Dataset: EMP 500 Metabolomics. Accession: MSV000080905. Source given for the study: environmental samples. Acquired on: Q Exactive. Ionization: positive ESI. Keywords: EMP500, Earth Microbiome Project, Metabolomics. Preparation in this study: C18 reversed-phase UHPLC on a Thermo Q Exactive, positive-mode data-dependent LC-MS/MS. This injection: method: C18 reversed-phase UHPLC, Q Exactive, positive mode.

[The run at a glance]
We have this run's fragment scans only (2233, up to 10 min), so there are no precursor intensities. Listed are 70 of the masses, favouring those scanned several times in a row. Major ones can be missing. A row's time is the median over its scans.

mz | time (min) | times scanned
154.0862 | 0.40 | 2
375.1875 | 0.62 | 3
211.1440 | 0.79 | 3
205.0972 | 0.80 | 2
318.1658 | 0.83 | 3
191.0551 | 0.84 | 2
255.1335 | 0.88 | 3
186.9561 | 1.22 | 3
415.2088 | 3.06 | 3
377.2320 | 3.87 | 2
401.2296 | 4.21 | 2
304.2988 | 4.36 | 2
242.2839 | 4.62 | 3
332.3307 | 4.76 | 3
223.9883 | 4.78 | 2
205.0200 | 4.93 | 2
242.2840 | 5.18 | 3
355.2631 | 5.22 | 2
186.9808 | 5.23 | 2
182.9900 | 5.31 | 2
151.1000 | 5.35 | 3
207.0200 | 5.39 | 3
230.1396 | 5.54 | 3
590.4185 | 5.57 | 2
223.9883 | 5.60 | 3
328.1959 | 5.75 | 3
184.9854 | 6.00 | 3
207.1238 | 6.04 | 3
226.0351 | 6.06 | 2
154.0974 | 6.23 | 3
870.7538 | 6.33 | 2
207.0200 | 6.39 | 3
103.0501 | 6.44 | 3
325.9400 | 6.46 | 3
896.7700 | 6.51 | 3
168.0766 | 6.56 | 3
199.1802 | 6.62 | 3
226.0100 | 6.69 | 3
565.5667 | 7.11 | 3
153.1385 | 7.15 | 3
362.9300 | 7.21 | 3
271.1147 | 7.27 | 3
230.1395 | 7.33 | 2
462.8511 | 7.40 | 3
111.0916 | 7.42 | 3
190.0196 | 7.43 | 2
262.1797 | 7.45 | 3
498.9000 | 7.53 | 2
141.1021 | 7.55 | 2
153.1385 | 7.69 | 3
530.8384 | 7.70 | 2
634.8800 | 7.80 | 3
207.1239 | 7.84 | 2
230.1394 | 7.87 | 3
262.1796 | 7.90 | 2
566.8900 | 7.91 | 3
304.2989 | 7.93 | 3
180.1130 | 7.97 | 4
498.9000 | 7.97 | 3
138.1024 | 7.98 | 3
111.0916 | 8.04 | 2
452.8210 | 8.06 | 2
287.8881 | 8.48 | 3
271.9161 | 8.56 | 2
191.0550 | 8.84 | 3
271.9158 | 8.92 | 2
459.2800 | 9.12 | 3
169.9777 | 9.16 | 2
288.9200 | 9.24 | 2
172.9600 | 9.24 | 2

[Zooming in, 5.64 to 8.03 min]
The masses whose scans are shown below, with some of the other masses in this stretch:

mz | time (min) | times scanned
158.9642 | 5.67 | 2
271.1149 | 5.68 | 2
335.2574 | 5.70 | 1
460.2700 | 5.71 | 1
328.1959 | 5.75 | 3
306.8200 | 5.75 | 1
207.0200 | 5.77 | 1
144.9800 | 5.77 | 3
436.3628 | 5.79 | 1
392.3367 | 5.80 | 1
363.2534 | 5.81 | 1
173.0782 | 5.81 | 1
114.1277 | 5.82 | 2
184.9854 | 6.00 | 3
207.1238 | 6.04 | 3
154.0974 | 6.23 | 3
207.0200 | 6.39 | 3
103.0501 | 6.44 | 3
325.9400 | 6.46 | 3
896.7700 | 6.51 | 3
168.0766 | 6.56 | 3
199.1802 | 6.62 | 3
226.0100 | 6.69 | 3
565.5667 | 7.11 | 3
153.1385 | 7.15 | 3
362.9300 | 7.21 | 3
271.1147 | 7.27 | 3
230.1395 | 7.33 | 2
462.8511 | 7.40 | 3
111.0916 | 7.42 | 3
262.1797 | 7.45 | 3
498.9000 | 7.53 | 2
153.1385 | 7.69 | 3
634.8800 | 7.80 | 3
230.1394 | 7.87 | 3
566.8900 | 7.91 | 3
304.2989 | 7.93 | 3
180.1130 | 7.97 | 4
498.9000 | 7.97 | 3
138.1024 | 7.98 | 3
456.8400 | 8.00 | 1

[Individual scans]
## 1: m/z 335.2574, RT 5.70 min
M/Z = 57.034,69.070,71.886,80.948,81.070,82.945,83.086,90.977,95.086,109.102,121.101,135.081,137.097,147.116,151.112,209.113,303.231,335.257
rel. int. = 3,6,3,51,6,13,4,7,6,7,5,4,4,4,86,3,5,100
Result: Ion formula C21H35O3+; adduct and structure open. This scan alone may not settle the call.
Peak assignments:
m/z 69.070 C5H9+
m/z 81.070 C6H9+
m/z 83.086 C6H11+
m/z 95.086 C7H11+
m/z 109.102 C8H13+
m/z 121.101 C9H13+
m/z 135.081 C9H11O+
m/z 137.097 C9H13O+
m/z 147.116 C11H15+
m/z 151.112 C10H15O+
m/z 303.231 C20H31O2+ (loss of CH4O)
m/z 335.257 C21H35O3+ (precursor)
Structure candidates for C21H34O3 [M+H]+, most likely first:
COC(=O)CC(C)CCC1C(C)=CC(=O)C2C(C)(C)CCCC12C (0.10)
CCCc1oc(C=CCCCCCCCCC(=O)OC)c(C)c1C (in silico) (0.05)
not listed (0.85)

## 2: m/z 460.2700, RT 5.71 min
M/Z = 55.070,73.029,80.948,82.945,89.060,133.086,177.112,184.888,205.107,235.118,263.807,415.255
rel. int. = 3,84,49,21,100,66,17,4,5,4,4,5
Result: Fragments with one fitting formula: 89.060 C4H9O2+, 73.029 C3H5O2+. Formula candidates: C26H38NO6+ 0.34. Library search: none.

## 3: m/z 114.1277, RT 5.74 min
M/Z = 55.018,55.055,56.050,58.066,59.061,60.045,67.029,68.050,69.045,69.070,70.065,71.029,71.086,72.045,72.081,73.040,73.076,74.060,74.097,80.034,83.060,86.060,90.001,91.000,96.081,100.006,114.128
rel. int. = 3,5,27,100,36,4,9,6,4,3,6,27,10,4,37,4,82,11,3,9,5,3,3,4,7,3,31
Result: C7H16N+; most likely C7H15N as [M+H]+. No structure assigned.
Peak assignments:
m/z 55.055 C4H7+ (loss of C3H9N)
m/z 56.050 C3H6N+ (loss of C4H10)
m/z 58.066 C3H8N+ (loss of C4H8)
m/z 70.065 C4H8N+ (loss of C3H8)
m/z 71.086 C5H11+ (loss of C2H5N)
m/z 72.081 C4H10N+ (loss of C3H6)
m/z 114.128 C7H16N+ (precursor)
Structure candidates for C7H15N [M+H]+, most likely first:
N-ethenyl-3-methylbutan-1-amine, C=CNCCC(C)C (0.06)
1-(3-methylbutyl)aziridine, CC(C)CCN1CC1 (0.05)
not listed (0.89)

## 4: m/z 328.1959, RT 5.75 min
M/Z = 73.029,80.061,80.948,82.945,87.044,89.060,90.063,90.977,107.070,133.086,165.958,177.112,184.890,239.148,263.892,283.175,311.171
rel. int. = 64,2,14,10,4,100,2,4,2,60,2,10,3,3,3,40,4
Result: Likely O=COCCOCCOCCOCCOCCOCCO (C13H26O8, [M+NH4]+). Class: Carboxylic acids and derivatives.
Peak assignments:
m/z 73.029 C3H5O2+
m/z 89.060 C4H9O2+ (*CCOCCO)
m/z 133.086 C6H13O3+ (*CCOCCOCCO)
m/z 177.112 C8H17O4+ (*CCOCCOCCOCCO)
m/z 283.175 C12H27O7+ (loss of CH3NO)
m/z 311.171 C13H27O8+ (loss of NH3)
Structure candidates for C13H26O8 [M+NH4]+, most likely first:
O=COCCOCCOCCOCCOCCOCCO (0.75)
not listed (0.25)

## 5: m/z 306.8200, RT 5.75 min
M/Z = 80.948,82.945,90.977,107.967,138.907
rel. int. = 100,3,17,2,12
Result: Likely inorganic or metal-containing ion.

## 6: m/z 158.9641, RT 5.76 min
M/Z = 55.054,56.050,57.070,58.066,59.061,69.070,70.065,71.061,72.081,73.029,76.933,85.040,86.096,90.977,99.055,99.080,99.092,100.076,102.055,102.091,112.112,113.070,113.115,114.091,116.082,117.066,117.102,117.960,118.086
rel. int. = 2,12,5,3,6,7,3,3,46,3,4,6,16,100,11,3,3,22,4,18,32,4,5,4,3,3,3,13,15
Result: No confident formula. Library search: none.

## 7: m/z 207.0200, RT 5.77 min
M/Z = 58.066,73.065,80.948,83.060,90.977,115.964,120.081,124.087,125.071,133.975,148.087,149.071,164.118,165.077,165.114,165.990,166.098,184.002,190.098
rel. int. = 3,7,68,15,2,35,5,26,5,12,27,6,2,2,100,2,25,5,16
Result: No confident formula. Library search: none.

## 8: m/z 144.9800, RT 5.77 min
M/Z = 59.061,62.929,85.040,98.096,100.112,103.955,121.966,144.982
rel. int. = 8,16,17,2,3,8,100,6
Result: Likely inorganic or metal-containing ion. This scan alone may not settle the call.

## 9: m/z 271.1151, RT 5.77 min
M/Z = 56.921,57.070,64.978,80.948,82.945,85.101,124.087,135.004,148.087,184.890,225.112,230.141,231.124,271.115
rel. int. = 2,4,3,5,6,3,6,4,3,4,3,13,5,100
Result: Likely inorganic or metal-containing ion. This scan alone may not settle the call.

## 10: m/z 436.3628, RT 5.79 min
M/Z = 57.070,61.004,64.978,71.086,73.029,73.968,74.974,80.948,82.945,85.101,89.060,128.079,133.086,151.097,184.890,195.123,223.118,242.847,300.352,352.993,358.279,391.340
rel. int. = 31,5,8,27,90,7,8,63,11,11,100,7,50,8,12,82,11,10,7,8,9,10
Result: C23H50NO6+; most likely C23H46O6 as [M+NH4]+. No structure assigned. Class: Carboxylic acids and derivatives.
Peak assignments:
m/z 57.070 C4H9+
m/z 71.086 C5H11+
m/z 73.029 C3H5O2+
m/z 85.101 C6H13+
m/z 151.097 C6H15O4+
m/z 195.123 C8H19O5+
m/z 223.118 C9H19O6+
m/z 391.340 C22H47O5+ (loss of CH3NO)
Structure candidates for C23H46O6 [M+NH4]+, most likely first:
CCCCCCCCCCCCCCOCCOCCOCCOCCOC=O (in silico) (0.21)
not listed (0.79)

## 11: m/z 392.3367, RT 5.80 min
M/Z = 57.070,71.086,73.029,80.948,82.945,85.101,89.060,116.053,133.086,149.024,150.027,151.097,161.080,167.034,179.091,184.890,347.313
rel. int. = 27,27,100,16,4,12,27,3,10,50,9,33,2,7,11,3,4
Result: C21H46NO5+; most likely C21H42O5 as [M+NH4]+. No structure assigned.
Peak assignments:
m/z 57.070 C4H9+
m/z 71.086 C5H11+
m/z 73.029 C3H5O2+
m/z 85.101 C6H13+
m/z 151.097 C6H15O4+
m/z 179.091 C7H15O5+
Structure candidates for C21H42O5 [M+NH4]+, most likely first:
CCCCCCCCCCCCCCOCCOCCOCCOC=O (in silico) (0.19)
not listed (0.81)

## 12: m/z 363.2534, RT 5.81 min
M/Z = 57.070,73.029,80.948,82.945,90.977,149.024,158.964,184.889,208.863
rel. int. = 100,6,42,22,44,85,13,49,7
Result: Tentative composition C22H35O4+.
Peak assignments:
m/z 57.070 C4H9+
m/z 73.029 C3H5O2+
m/z 149.024 C8H5O3+
Structure candidates for C22H34O4 [M+H]+, most likely first:
Diisoheptyl phthalate, CC(C)CCCCOC(=O)c1ccccc1C(=O)OCCCCC(C)C (0.24)
Diheptyl phthalate, CCCCCCCOC(=O)c1ccccc1C(=O)OCCCCCCC (0.07)
not listed (0.69)

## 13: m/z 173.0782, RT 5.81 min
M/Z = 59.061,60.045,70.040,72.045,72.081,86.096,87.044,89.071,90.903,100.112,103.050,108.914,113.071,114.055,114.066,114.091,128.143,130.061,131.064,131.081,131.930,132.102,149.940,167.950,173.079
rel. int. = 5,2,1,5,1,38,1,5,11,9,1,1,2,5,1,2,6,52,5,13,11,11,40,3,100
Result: Fragments with one fitting formula: 131.081 C5H11N2O2+, 114.055 C5H8NO2+. No confident formula. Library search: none.

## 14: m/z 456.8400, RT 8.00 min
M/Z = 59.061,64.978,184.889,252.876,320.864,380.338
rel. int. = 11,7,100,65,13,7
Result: Likely inorganic or metal-containing ion.

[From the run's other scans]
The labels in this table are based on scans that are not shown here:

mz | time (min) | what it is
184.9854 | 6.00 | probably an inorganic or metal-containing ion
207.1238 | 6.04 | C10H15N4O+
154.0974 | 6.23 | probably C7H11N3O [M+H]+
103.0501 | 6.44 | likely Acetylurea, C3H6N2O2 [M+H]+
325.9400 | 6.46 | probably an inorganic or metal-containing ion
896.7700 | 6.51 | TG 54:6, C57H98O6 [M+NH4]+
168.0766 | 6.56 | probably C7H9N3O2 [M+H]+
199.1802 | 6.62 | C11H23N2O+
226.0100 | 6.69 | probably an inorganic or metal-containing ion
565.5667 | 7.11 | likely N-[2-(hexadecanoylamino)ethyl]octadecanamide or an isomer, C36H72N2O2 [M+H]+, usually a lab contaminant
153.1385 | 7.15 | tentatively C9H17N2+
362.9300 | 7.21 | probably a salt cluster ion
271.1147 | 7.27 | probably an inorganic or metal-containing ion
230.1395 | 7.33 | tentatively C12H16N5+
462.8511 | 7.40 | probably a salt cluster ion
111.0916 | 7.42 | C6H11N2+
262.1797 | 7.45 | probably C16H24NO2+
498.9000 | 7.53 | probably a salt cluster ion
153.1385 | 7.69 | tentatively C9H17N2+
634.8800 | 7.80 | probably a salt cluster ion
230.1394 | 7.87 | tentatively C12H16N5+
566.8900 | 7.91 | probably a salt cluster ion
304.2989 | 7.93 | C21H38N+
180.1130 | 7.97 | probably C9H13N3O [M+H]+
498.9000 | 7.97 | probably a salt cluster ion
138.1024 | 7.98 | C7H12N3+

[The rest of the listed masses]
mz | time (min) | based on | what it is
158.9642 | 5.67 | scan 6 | unassigned
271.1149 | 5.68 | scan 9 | probably an inorganic or metal-containing ion
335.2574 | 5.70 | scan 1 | probably C21H35O3+
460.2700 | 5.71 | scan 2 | unassigned
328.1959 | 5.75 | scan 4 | likely O=COCCOCCOCCOCCOCCOCCO, C13H26O8 [M+NH4]+, usually a lab contaminant
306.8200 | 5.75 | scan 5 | probably an inorganic or metal-containing ion
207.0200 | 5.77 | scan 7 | unassigned
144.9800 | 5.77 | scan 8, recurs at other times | probably an inorganic or metal-containing ion (perhaps background, or a peak's tail)
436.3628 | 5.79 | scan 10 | probably C23H46O6 [M+NH4]+
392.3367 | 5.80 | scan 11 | probably C21H42O5 [M+NH4]+
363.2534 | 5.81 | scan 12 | tentatively C22H35O4+
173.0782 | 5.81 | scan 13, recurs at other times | unassigned (perhaps background, or a peak's tail)
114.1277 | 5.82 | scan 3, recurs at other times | probably C7H15N [M+H]+ (perhaps background, or a peak's tail)
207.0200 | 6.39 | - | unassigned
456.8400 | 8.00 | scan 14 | probably an inorganic or metal-containing ion